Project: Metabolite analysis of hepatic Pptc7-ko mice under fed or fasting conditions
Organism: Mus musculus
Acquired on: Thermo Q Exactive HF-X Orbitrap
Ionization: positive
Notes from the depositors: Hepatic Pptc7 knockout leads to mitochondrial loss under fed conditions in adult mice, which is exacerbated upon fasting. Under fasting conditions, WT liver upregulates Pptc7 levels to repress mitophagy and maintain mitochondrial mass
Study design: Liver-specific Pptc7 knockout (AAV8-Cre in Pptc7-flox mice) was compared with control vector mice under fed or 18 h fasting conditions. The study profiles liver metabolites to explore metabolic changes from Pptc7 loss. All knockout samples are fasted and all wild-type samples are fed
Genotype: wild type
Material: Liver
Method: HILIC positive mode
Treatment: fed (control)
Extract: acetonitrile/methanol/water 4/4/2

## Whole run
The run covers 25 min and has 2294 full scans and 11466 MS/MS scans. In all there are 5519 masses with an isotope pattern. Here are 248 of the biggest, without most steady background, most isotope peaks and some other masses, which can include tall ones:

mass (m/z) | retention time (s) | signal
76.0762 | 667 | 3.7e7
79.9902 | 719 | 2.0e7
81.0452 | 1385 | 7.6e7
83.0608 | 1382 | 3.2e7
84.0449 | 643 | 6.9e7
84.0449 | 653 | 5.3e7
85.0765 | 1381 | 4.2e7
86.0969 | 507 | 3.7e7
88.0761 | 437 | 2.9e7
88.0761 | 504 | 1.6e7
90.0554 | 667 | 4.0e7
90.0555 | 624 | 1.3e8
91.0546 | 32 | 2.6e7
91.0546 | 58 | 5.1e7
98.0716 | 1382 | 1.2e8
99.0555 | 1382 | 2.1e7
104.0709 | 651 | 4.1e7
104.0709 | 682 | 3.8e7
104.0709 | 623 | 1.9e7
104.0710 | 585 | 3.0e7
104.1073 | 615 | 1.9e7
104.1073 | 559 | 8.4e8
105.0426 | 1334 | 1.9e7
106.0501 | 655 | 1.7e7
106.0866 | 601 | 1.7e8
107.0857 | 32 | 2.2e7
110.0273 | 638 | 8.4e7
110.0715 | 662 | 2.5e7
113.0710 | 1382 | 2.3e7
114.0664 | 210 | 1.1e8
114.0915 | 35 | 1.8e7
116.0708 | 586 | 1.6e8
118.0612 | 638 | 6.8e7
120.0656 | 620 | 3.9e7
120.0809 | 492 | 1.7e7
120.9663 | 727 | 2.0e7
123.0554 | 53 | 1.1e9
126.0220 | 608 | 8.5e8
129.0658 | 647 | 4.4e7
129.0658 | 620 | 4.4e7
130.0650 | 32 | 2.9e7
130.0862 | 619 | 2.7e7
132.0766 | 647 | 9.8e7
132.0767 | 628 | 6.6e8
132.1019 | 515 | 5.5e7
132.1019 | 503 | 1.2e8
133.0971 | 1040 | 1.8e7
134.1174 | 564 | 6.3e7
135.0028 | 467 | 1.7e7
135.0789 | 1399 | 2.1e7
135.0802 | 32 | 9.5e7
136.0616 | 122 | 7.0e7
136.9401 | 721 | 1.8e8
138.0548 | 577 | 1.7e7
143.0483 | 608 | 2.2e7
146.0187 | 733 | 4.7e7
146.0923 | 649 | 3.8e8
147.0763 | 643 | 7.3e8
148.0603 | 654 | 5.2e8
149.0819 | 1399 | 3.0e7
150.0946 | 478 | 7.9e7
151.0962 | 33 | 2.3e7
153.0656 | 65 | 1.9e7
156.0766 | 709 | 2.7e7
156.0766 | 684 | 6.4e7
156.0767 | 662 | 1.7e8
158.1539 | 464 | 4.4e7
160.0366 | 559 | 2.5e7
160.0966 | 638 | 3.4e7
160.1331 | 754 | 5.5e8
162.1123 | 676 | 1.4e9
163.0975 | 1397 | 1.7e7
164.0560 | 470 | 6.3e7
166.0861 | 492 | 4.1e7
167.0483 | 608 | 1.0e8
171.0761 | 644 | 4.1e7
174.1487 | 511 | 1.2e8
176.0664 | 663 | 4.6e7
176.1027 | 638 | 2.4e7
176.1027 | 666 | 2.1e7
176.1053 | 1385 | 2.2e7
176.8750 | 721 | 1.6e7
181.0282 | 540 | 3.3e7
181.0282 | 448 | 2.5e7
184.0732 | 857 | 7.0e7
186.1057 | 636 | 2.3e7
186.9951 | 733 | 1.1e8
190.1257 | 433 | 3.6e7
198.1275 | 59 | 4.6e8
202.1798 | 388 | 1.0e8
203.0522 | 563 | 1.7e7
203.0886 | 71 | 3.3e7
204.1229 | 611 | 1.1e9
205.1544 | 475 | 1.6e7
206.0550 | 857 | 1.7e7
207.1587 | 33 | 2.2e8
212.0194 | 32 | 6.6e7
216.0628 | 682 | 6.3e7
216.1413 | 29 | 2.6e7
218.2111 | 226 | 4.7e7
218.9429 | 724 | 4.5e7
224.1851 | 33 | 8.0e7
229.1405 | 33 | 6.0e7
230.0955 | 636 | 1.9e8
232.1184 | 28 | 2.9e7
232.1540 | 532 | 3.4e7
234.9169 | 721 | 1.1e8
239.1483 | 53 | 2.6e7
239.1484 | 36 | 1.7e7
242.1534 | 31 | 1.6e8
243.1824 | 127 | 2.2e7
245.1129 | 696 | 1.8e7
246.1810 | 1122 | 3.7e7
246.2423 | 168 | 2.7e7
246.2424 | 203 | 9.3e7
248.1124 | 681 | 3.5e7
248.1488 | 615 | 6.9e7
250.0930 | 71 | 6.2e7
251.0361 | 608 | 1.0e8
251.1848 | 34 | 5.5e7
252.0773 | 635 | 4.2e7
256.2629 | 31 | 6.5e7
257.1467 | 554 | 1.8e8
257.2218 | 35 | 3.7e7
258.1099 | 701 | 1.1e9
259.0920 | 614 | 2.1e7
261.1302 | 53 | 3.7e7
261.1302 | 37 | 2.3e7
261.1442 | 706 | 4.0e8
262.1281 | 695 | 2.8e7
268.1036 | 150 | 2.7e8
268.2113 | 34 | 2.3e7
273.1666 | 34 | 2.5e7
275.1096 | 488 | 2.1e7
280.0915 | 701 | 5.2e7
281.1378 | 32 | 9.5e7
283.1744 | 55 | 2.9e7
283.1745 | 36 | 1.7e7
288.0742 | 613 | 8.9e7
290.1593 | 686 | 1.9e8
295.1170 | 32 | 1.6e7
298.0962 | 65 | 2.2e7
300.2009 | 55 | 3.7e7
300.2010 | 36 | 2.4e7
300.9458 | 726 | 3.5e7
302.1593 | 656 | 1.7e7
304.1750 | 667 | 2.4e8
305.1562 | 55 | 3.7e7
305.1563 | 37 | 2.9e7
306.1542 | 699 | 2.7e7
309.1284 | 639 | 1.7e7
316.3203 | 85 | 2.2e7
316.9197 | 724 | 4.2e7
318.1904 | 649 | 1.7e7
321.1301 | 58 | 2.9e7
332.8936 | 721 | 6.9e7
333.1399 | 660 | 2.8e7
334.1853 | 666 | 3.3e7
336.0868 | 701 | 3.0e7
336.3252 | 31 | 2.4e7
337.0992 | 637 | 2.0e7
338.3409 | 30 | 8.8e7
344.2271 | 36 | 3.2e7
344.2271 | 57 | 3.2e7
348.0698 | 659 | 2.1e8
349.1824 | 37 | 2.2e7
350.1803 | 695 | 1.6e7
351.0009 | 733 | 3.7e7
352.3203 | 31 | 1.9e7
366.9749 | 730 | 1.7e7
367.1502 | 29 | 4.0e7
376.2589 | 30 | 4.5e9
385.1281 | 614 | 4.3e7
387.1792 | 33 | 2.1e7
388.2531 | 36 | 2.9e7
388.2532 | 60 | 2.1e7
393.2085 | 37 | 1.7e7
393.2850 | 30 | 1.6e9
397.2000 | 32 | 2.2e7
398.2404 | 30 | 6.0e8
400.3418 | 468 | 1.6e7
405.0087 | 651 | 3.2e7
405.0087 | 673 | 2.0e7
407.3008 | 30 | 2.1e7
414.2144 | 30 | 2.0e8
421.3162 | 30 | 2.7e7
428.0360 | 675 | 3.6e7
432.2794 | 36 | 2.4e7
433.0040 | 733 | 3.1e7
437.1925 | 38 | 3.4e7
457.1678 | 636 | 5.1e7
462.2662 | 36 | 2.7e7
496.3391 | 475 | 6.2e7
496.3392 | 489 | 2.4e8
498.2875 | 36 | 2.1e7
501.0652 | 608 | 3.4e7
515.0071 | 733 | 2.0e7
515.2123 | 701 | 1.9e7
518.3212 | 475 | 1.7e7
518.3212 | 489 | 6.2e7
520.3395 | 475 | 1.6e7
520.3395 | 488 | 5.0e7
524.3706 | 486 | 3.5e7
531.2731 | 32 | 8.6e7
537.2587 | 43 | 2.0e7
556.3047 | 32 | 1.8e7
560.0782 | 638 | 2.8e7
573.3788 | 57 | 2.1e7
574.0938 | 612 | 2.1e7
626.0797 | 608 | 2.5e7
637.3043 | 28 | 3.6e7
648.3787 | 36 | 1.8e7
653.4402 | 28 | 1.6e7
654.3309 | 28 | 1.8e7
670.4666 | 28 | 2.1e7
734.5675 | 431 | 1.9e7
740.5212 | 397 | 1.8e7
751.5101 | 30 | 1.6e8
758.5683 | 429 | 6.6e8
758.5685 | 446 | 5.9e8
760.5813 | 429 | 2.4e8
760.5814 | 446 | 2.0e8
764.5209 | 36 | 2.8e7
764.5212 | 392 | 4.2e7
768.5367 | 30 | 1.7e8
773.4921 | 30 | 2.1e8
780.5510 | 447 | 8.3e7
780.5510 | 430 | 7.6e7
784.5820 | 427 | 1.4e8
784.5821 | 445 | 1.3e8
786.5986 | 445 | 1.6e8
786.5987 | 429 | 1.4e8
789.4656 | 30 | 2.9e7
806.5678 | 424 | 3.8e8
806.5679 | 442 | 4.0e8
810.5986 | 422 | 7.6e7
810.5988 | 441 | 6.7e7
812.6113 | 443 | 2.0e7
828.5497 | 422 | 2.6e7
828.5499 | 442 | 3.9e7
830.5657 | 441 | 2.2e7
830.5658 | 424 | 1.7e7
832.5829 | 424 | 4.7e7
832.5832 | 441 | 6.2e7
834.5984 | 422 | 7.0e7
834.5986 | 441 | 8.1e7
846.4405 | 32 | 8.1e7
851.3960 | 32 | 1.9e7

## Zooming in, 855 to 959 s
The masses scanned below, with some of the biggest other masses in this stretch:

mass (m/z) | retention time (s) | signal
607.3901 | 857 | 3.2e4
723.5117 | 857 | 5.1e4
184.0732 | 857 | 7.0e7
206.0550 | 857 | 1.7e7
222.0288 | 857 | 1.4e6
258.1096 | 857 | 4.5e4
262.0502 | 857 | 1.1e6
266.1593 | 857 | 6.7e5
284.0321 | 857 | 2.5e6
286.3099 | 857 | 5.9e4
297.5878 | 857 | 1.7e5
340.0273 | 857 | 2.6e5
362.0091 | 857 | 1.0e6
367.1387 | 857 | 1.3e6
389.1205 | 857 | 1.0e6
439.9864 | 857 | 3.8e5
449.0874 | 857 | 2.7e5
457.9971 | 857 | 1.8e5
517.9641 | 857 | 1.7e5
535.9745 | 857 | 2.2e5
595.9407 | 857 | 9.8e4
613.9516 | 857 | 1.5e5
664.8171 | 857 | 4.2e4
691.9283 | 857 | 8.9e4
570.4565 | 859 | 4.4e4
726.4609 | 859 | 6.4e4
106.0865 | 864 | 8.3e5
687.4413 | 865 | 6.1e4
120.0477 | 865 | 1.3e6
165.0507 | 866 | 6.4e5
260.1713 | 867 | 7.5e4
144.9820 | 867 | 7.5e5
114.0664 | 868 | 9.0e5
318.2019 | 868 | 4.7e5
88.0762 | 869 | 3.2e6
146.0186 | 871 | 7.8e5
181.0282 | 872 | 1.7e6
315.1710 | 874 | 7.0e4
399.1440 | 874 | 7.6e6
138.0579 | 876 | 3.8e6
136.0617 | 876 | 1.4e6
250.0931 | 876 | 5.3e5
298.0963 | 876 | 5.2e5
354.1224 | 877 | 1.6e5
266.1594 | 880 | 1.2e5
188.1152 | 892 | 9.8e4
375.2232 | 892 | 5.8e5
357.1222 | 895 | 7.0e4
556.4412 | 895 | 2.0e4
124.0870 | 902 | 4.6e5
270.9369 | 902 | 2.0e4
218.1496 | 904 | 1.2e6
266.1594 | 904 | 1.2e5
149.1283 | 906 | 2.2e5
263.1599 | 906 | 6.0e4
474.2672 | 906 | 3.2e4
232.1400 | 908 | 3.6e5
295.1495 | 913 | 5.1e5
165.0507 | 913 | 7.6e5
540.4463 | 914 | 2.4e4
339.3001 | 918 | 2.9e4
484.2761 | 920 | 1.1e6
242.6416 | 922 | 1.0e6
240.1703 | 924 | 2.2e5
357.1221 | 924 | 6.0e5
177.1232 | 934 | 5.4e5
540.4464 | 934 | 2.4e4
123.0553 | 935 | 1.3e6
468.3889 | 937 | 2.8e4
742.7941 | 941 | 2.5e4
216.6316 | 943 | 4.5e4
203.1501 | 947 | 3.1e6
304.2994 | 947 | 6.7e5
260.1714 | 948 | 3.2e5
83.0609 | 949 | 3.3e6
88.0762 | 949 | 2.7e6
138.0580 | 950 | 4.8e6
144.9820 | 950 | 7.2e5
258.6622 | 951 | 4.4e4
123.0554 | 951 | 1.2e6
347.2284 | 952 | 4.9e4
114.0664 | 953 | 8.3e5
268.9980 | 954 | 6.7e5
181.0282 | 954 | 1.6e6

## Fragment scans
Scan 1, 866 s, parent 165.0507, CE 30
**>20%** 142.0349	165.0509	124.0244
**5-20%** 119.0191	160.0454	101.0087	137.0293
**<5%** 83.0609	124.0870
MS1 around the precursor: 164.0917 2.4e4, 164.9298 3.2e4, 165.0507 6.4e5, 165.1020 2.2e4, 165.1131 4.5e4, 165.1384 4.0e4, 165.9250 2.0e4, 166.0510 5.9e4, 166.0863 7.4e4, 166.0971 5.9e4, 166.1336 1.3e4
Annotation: Reads as magnesium adduct ion (MgC6H9N2O2+).

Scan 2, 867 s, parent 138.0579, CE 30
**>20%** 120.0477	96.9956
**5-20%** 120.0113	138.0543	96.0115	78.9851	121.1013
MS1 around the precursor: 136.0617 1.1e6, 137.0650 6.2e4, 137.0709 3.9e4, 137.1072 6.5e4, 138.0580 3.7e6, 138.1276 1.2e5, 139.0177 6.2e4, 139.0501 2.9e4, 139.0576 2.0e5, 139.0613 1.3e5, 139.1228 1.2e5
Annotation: Mass differences fit H2O to 120.0477.

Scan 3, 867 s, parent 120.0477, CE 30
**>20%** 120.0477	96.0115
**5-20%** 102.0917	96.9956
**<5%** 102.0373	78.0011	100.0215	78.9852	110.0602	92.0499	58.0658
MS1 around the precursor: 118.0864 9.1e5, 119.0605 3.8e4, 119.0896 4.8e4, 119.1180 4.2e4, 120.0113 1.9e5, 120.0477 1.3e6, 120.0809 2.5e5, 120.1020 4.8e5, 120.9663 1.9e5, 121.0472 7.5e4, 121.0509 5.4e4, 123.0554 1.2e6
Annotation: Mass differences fit H2O to 102.0373.

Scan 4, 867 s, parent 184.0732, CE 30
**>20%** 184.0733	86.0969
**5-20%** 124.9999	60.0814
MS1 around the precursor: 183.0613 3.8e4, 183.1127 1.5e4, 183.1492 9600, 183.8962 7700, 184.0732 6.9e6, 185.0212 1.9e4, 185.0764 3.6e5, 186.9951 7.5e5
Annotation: [M]+ of C5H15NO4P; best candidate, uncertain: Phosphocholine, C[N+](C)(C)CCOP(=O)([O-])O.
Fragment ions:
- m/z 60.0814 C3H10N+ loss of C2H5O4P
- m/z 86.0969 C5H12N+ loss of H3PO4
- m/z 124.9999 C2H6O4P+ loss of C3H9N
- m/z 184.0733 precursor
Structure candidates for C5H14NO4P [M]+, most likely first:
- Phosphocholine, C[N+](C)(C)CCOP(=O)([O-])O 0.68
- none of these 0.32

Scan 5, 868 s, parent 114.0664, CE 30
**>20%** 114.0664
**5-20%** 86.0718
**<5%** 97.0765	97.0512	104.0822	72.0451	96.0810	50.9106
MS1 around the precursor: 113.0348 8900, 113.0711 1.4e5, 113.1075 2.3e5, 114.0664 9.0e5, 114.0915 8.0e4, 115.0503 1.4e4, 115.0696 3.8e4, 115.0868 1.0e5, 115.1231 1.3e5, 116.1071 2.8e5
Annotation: Tentatively Creatinine, CN1CC(=O)NC1=N or a related isomer (C4H7N3O, [M+H]+). Class: Carboxylic acids and derivatives.
Fragment ions:
- m/z 72.0451 C3H6NO+ loss of CH2N2
- m/z 86.0718 C3H8N3+ loss of CO
- m/z 114.0664 precursor
Structure candidates, most likely first:
- Creatinine, CN1CC(=O)NC1=N as [M+H]+ 0.37
- Creatine, CN(CC(=O)O)C(=N)N as [M+H-H2O]+ 0.07
- none of these 0.56

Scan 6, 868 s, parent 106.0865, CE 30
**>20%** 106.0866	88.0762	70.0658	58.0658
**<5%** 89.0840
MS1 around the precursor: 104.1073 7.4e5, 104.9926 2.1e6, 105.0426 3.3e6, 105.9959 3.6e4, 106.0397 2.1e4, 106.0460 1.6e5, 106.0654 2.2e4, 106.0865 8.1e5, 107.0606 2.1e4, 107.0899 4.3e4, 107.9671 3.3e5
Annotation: [M+H]+ of C4H11NO2; best candidate, uncertain: Diethanolamine, OCCNCCO.
Fragment ions:
- m/z 58.0658 C3H8N+ loss of CH4O2
- m/z 70.0658 C4H8N+ loss of 2 H2O
- m/z 88.0762 C4H10NO+ loss of H2O
- m/z 106.0866 precursor
Structure candidates for C4H11NO2 [M+H]+, most likely first:
- Diethanolamine, OCCNCCO 0.62
- none of these 0.38

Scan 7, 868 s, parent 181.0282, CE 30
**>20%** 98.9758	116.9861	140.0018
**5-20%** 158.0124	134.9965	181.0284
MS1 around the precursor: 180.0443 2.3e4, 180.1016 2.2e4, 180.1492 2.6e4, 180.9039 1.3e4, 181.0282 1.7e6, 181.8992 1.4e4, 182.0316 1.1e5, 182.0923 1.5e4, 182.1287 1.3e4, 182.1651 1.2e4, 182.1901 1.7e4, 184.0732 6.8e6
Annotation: Reads as calcium adduct ion (CaC6H9N2O2+).

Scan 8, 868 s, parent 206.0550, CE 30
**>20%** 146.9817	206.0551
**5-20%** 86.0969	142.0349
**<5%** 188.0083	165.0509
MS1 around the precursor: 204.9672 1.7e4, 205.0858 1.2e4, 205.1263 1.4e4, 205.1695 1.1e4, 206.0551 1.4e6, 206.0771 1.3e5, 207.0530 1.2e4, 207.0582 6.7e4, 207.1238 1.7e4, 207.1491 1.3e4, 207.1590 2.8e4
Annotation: Likely Phosphocholine, C[N+](C)(C)CCOP(=O)([O-])O (C5H14NO4P, [M+Na]+). Class: Organic phosphoric acids and derivatives.
Fragment ions:
- m/z 86.0969 C5H12N+ loss of H2NaO4P
- m/z 146.9817 C2H5NaO4P+ loss of C3H9N
- m/z 206.0551 precursor
Structure candidates for C5H14NO4P [M+Na]+, most likely first:
- Phosphocholine, C[N+](C)(C)CCOP(=O)([O-])O 0.87
- none of these 0.13

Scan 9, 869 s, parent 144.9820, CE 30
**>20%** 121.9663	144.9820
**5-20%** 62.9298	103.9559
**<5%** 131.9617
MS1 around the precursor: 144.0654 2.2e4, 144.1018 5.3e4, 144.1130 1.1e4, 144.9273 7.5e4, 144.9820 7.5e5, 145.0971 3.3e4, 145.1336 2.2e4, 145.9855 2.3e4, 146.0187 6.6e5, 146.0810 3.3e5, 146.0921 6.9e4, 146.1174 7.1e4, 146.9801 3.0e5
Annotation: Likely inorganic or metal-containing ion.

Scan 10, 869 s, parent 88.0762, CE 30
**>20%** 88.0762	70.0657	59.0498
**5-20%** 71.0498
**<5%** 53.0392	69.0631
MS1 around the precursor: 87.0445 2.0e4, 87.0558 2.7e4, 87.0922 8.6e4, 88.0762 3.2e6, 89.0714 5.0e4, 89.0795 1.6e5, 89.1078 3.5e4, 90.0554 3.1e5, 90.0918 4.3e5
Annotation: Likely formula C4H9NO ([M+H]+, ion C4H10NO+).
Fragment ions:
- m/z 53.0392 C4H5+ loss of H2O + NH3
- m/z 59.0498 C3H7O+ loss of CH3N
- m/z 70.0657 C4H8N+ loss of H2O
- m/z 71.0498 C4H7O+ loss of NH3
- m/z 88.0762 precursor
Structure candidates for C4H9NO [M+H]+, most likely first:
- 3-aminobut-3-en-2-ol, C=C(N)C(C)O 0.12
- 1-aminobut-3-en-1-ol, C=CCC(N)O 0.04
- 2-methylazetidin-2-ol, CC1(O)CCN1 0.04
- none of these 0.80

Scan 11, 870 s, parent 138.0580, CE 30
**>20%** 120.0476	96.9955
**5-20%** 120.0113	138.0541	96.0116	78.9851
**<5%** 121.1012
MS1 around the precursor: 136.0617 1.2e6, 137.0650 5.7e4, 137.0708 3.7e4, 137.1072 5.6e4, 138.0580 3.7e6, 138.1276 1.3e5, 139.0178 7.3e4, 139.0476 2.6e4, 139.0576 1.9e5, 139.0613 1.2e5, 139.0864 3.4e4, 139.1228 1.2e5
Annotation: Mass differences fit H2O to 120.0476. Formula candidates: C4H12NO2S+ 0.83. If right, neutral C4H11NO2S, [M+H]+. Under C4H12NO2S+: assigned product ions: 120.0476 C4H10NOS+, 96.0116 CH6NO2S+, 78.9851 CH3O2S+.

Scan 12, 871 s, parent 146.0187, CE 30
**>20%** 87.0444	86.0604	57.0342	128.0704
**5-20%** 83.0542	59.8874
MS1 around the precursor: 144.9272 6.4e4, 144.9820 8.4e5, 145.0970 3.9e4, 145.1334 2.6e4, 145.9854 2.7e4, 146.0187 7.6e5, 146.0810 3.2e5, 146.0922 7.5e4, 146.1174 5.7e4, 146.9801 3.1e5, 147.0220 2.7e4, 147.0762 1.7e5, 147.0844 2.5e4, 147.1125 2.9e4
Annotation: No annotation.

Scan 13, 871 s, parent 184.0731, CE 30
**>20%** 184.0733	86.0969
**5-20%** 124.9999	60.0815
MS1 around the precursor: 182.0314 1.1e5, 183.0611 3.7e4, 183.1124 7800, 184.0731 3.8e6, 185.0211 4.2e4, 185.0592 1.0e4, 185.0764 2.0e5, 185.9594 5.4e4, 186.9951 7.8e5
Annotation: Comes out with scan 8, and the two masses fit one molecule, C5H14NO4P, as [M+Na]+ there and [M+H]+ here. From this scan alone: [M]+ of C5H15NO4P; best candidate, uncertain: Phosphocholine, C[N+](C)(C)CCOP(=O)([O-])O.
Fragment ions:
- m/z 60.0815 C3H10N+ loss of C2H5O4P
- m/z 86.0969 C5H12N+ loss of H3PO4
- m/z 124.9999 C2H6O4P+ loss of C3H9N
- m/z 184.0733 precursor
Structure candidates for C5H14NO4P [M]+, most likely first:
- Phosphocholine, C[N+](C)(C)CCOP(=O)([O-])O 0.68
- none of these 0.32

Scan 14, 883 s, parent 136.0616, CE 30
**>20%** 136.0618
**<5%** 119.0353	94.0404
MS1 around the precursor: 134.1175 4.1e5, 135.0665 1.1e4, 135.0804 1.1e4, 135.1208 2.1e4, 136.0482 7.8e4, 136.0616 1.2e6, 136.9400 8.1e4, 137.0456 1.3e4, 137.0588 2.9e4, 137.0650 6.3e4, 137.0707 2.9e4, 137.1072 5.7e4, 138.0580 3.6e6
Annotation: Ion formula C5H6N5+; adduct and structure open. May be an in-source fragment.
Fragment ions:
- m/z 94.0404 C4H4N3+ loss of CH2N2
- m/z 119.0353 C5H3N4+ loss of NH3
- m/z 136.0618 precursor

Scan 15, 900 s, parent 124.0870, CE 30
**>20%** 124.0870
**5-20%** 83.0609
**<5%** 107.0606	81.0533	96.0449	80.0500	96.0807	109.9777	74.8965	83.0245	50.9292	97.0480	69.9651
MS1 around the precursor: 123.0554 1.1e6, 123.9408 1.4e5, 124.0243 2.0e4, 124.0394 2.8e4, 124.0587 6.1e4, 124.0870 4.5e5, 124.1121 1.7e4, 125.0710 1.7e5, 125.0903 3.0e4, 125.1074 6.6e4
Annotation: Ion formula C6H10N3+; adduct and structure open. This scan alone may not settle the call.
Fragment ions:
- m/z 80.0500 C5H6N+ loss of CH4N2
- m/z 83.0609 C4H7N2+ loss of C2H3N
- m/z 107.0606 C6H7N2+ loss of NH3
- m/z 124.0870 precursor

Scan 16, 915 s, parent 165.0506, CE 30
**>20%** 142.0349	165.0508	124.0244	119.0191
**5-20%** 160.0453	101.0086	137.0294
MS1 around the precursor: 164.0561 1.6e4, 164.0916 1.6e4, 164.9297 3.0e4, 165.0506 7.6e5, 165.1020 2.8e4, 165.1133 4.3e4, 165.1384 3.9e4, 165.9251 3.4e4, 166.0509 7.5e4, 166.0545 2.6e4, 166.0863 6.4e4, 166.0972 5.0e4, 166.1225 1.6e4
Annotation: Reads as magnesium adduct ion (MgC6H9N2O2+).

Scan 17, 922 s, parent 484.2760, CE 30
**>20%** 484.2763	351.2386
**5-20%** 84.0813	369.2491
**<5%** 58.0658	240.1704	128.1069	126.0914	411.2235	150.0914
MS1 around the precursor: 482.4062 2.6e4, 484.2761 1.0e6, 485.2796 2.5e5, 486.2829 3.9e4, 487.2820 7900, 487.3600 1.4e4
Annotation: Fragments with one fitting formula: 128.1069 C7H14NO+, 126.0914 C7H12NO+, 84.0813 C5H10N+. Commonly read as 84.0813 (lysine or pipecolate immonium), though other structures fit.

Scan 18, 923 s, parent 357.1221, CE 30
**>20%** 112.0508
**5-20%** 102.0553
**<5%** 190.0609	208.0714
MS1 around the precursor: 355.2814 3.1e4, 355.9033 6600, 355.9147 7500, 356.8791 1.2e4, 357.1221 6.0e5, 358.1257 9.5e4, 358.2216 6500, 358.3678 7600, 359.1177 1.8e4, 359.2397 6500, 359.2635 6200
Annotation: [M]+ of C14H21N4O5S; best candidate, uncertain: C[S+](CCC(N)C(=O)O)CC1=CC(O)C(n2ccc(N)nc2=O)O1. Class: Carboxylic acids and derivatives.
Fragment ions:
- m/z 102.0553 C4H8NO2+
- m/z 112.0508 C4H6N3O+
- m/z 190.0609 C9H8N3O2+ loss of C5H13NO3S
- m/z 208.0714 C9H10N3O3+ loss of C5H11NO2S
Structure candidates for C14H21N4O5S [M]+, most likely first:
- C[S+](CCC(N)C(=O)O)CC1=CC(O)C(n2ccc(N)nc2=O)O1 0.70
- none of these 0.30

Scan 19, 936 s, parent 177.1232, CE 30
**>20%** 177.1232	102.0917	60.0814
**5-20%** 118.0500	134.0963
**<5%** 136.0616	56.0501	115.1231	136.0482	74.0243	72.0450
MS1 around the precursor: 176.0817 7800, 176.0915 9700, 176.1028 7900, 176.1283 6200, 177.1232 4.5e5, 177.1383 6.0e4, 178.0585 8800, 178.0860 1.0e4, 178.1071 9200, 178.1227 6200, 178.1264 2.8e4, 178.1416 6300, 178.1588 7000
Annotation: Likely C[N+](C)(C)CC(O)C(N)C(=O)O (C7H17N2O3, [M]+).
Fragment ions:
- m/z 56.0501 C3H6N+ loss of C4H11NO3
- m/z 60.0814 C3H10N+ protonated trimethylamine
- m/z 102.0917 C5H12NO+ loss of C2H5NO2
- m/z 115.1231 C6H15N2+ loss of CH2O3
- m/z 118.0500 C4H8NO3+ (piece *CC(O)C(N)C(=O)O)
- m/z 177.1232 precursor
Structure candidates for C7H17N2O3 [M]+, most likely first:
- C[N+](C)(C)CC(O)C(N)C(=O)O 0.71
- none of these 0.29

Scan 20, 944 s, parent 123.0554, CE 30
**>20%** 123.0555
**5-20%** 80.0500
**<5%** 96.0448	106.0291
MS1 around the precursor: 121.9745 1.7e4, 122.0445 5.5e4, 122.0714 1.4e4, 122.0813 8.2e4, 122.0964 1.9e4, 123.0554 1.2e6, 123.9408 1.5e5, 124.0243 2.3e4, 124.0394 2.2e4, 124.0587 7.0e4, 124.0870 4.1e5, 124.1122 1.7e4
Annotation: Likely Nicotinamide, NC(=O)c1cccnc1 (C6H6N2O, [M+H]+).
Fragment ions:
- m/z 80.0500 C5H6N+ loss of HNCO
- m/z 96.0448 C5H6NO+ loss of HCN
- m/z 106.0291 C6H4NO+ loss of NH3
- m/z 123.0555 precursor
Structure candidates for C6H6N2O [M+H]+, most likely first:
- Nicotinamide, NC(=O)c1cccnc1 0.73
- none of these 0.27

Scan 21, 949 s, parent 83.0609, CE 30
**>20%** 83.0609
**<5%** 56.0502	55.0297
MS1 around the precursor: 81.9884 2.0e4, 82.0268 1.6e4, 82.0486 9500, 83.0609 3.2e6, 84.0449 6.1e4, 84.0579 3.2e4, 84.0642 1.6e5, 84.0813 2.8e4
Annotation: Best ion formula, uncertain: C4H7N2+.
Fragment ions:
- m/z 55.0297 C2H3N2+ loss of C2H4
- m/z 56.0502 C3H6N+ loss of HCN
- m/z 83.0609 precursor
Structure candidates for C4H6N2 [M+H]+, most likely first:
- Fomepizole, Cc1cn[nH]c1 0.32
- 4-methylimidazole, Cc1cnc[nH]1 0.12
- 1-Methylimidazole, Cn1ccnc1 0.04
- 2-Methylimidazole, Cc1ncc[nH]1 0.04
- none of these 0.48

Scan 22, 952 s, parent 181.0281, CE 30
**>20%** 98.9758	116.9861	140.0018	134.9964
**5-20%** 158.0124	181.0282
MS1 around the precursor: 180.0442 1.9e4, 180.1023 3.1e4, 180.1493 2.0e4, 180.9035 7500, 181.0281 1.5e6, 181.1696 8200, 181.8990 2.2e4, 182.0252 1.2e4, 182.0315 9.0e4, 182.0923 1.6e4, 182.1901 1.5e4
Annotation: Reads as calcium adduct ion (CaC6H9N2O2+).

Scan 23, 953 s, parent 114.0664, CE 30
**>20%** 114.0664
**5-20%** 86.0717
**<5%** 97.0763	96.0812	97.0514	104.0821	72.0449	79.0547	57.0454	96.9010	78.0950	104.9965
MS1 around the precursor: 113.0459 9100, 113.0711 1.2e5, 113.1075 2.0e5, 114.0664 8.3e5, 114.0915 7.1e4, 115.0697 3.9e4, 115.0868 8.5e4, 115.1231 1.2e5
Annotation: Tentatively Creatinine, CN1CC(=O)NC1=N or a related isomer (C4H7N3O, [M+H]+). Class: Carboxylic acids and derivatives.
Fragment ions:
- m/z 57.0454 C2H5N2+ loss of C2H3NO
- m/z 72.0449 C3H6NO+ loss of CH2N2
- m/z 86.0717 C3H8N3+ loss of CO
- m/z 114.0664 precursor
Structure candidates, most likely first:
- Creatinine, CN1CC(=O)NC1=N as [M+H]+ 0.37
- Creatine, CN(CC(=O)O)C(=N)N as [M+H-H2O]+ 0.07
- none of these 0.56

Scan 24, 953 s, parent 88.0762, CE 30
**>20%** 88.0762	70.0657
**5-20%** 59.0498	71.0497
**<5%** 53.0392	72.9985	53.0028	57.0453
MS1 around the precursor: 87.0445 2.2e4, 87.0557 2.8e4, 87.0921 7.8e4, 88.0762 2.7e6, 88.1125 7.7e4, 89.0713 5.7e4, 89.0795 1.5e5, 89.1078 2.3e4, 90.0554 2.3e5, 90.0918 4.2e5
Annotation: Likely formula C4H9NO ([M+H]+, ion C4H10NO+).
Fragment ions:
- m/z 53.0392 C4H5+ loss of H2O + NH3
- m/z 59.0498 C3H7O+ loss of CH3N
- m/z 70.0657 C4H8N+ loss of H2O
- m/z 71.0497 C4H7O+ loss of NH3
- m/z 88.0762 precursor
Structure candidates for C4H9NO [M+H]+, most likely first:
- 3-aminobut-3-en-2-ol, C=C(N)C(C)O 0.12
- 1-aminobut-3-en-1-ol, C=CCC(N)O 0.04
- 2-methylazetidin-2-ol, CC1(O)CCN1 0.04
- none of these 0.80

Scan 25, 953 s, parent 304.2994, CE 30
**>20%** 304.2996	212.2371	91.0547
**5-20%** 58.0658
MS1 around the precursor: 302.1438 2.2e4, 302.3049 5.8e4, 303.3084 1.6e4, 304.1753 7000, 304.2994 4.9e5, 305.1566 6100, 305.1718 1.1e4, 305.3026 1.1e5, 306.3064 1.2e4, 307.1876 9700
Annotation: Tentatively Benzododecinium, CCCCCCCCCCCC[N+](C)(C)Cc1ccccc1 or a related isomer (C21H38N, [M]+). Class: Benzene and substituted derivatives.
Fragment ions:
- m/z 58.0658 C3H8N+
- m/z 91.0547 C7H7+
- m/z 212.2371 C14H30N+ loss of C7H8
- m/z 304.2996 precursor

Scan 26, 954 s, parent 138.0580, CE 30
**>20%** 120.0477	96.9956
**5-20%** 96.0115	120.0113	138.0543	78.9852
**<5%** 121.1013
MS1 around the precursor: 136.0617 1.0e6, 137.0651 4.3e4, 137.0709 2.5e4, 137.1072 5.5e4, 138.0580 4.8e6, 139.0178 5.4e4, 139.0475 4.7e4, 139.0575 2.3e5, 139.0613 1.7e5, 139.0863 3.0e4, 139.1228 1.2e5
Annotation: Mass differences fit H2O to 120.0477. Formula candidates: C4H12NO2S+ 0.82. If right, neutral C4H11NO2S, [M+H]+. Under C4H12NO2S+: assigned product ions: 120.0477 C4H10NOS+, 96.0115 CH6NO2S+, 78.9852 CH3O2S+.

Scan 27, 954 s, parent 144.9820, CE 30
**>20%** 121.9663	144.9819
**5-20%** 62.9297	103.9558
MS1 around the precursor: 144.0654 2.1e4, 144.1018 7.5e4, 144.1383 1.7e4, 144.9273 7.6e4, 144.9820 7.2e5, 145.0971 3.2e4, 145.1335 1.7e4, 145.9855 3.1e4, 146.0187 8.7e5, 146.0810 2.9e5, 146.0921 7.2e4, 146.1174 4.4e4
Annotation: Likely inorganic or metal-containing ion.

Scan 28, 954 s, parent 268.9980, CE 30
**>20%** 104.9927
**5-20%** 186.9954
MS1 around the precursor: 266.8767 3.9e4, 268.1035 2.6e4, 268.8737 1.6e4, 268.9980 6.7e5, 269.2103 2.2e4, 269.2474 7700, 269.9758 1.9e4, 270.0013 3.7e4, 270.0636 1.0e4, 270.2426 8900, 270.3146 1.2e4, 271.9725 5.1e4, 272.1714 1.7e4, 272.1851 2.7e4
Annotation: Reads as salt cluster ion (C6H9O6Na4+).

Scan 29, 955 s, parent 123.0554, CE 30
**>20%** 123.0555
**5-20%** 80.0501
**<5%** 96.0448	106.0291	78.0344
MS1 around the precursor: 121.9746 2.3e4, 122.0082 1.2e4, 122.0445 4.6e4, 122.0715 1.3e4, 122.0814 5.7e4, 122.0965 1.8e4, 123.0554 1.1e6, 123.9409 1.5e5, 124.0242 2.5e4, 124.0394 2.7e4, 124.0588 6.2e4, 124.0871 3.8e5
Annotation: [M+H]+ of C6H6N2O; best candidate, uncertain: Nicotinamide, NC(=O)c1cccnc1.
Fragment ions:
- m/z 78.0344 C5H4N+ loss of CH3NO
- m/z 80.0501 C5H6N+ loss of HNCO
- m/z 96.0448 C5H6NO+ loss of HCN
- m/z 106.0291 C6H4NO+ loss of NH3
- m/z 123.0555 precursor
Structure candidates for C6H6N2O [M+H]+, most likely first:
- Nicotinamide, NC(=O)c1cccnc1 0.65
- none of these 0.35

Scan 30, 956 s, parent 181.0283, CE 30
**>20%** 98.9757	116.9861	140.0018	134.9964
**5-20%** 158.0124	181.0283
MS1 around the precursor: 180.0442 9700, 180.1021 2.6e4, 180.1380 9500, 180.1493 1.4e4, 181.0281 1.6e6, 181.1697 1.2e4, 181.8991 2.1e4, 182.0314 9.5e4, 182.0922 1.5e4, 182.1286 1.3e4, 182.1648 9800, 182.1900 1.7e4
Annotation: Reads as calcium adduct ion (CaC6H9N2O2+).

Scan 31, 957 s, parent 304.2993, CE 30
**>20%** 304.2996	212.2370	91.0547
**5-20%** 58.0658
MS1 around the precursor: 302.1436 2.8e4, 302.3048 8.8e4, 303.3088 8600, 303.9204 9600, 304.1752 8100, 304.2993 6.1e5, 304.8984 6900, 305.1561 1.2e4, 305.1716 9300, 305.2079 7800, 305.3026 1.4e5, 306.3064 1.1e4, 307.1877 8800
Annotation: Tentatively Benzododecinium, CCCCCCCCCCCC[N+](C)(C)Cc1ccccc1 or a related isomer (C21H38N, [M]+).
Fragment ions:
- m/z 58.0658 C3H8N+
- m/z 91.0547 C7H7+
- m/z 212.2370 C14H30N+ loss of C7H8
- m/z 304.2996 precursor

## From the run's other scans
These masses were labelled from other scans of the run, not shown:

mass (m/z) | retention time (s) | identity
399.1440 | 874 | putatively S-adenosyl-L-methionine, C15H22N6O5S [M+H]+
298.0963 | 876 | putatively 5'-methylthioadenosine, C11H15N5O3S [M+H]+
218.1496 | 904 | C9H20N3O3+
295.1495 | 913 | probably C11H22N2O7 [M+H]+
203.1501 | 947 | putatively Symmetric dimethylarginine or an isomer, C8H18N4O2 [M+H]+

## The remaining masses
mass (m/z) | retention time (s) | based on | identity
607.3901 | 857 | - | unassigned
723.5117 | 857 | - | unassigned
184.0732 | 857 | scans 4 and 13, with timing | tentatively Phosphocholine, C5H15NO4P [M]+, though it may just be [M+H]+ of the molecule that gives 206.0550 (likely Phosphocholine)
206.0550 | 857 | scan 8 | likely Phosphocholine, C5H14NO4P [M+Na]+
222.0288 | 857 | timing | probably [M+K]+ of the molecule that gives 206.0550 (likely Phosphocholine)
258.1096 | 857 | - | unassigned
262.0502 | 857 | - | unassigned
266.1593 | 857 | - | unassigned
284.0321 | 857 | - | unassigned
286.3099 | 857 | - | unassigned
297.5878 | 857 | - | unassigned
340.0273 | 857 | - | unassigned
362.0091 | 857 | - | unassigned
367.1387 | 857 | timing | probably [2M+H]+ of the molecule that gives 206.0550 (likely Phosphocholine)
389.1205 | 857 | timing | probably [2M+Na]+ of the molecule that gives 206.0550 (likely Phosphocholine)
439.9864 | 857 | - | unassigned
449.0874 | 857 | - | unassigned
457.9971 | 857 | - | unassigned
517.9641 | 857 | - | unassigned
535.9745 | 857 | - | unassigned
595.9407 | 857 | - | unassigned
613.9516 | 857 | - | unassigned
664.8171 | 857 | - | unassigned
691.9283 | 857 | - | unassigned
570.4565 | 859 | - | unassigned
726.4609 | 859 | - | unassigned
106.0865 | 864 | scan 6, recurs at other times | tentatively Diethanolamine, C4H11NO2 [M+H]+, usually a lab contaminant (perhaps background, or a peak's tail)
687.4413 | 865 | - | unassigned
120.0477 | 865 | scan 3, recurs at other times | unassigned (perhaps background, or a peak's tail)
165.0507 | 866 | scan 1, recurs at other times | probably a magnesium adduct ion (perhaps background, or a peak's tail)
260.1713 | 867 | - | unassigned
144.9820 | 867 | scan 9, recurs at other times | probably an inorganic or metal-containing ion (perhaps background, or a peak's tail)
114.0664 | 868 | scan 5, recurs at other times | tentatively Creatinine or an isomer, C4H7N3O [M+H]+ (perhaps background, or a peak's tail)
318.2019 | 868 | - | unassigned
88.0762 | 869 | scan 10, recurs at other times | probably C4H9NO [M+H]+ (perhaps background, or a peak's tail)
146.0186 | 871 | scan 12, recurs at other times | unassigned (perhaps background, or a peak's tail)
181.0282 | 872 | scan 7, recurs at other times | probably a calcium adduct ion (perhaps background, or a peak's tail)
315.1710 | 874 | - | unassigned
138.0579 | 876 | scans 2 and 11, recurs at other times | unassigned (perhaps background, or a peak's tail)
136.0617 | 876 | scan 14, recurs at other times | C5H6N5+ (perhaps background, or a peak's tail)
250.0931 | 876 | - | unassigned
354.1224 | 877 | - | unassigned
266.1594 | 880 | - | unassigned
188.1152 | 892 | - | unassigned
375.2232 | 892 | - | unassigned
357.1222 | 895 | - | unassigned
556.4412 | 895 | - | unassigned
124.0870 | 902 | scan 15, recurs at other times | probably C6H10N3+ (perhaps background, or a peak's tail)
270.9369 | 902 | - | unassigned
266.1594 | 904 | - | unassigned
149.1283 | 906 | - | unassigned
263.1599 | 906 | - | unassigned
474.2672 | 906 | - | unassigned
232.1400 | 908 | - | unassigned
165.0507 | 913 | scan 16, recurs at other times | probably a magnesium adduct ion (perhaps background, or a peak's tail)
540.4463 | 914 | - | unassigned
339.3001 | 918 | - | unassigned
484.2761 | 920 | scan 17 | unassigned
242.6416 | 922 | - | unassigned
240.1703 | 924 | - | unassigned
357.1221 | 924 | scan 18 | tentatively C[S+](CCC(N)C(=O)O)CC1=CC(O)C(n2ccc(N)nc2=O)O1, C14H21N4O5S [M]+
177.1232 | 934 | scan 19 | likely C[N+](C)(C)CC(O)C(N)C(=O)O, C7H17N2O3 [M]+
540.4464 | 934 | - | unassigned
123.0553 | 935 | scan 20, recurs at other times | likely Nicotinamide, C6H6N2O [M+H]+ (perhaps background, or a peak's tail)
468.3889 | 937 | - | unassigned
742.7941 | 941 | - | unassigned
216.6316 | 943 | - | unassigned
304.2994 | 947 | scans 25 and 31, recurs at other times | tentatively Benzododecinium or an isomer, C21H38N [M]+, usually a lab contaminant (perhaps background, or a peak's tail)
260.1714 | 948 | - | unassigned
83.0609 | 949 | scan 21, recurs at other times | tentatively C4H7N2+ (perhaps background, or a peak's tail)
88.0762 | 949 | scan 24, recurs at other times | probably C4H9NO [M+H]+ (perhaps background, or a peak's tail)
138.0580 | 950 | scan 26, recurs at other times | unassigned (perhaps background, or a peak's tail)
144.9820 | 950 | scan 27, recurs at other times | probably an inorganic or metal-containing ion (perhaps background, or a peak's tail)
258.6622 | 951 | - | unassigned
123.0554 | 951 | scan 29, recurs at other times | tentatively Nicotinamide, C6H6N2O [M+H]+ (perhaps background, or a peak's tail)
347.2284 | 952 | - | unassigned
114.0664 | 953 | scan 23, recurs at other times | tentatively Creatinine or an isomer, C4H7N3O [M+H]+ (perhaps background, or a peak's tail)
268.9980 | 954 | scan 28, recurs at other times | probably a salt cluster ion (perhaps background, or a peak's tail)
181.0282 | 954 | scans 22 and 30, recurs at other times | probably a calcium adduct ion (perhaps background, or a peak's tail)

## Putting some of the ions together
- At 857 s, 4 masses probably come from one molecule, likely Phosphocholine (C5H14NO4P): 206.0550 [M+Na]+, 222.0288 [M+K]+, 367.1387 [2M+H]+ and 389.1205 [2M+Na]+.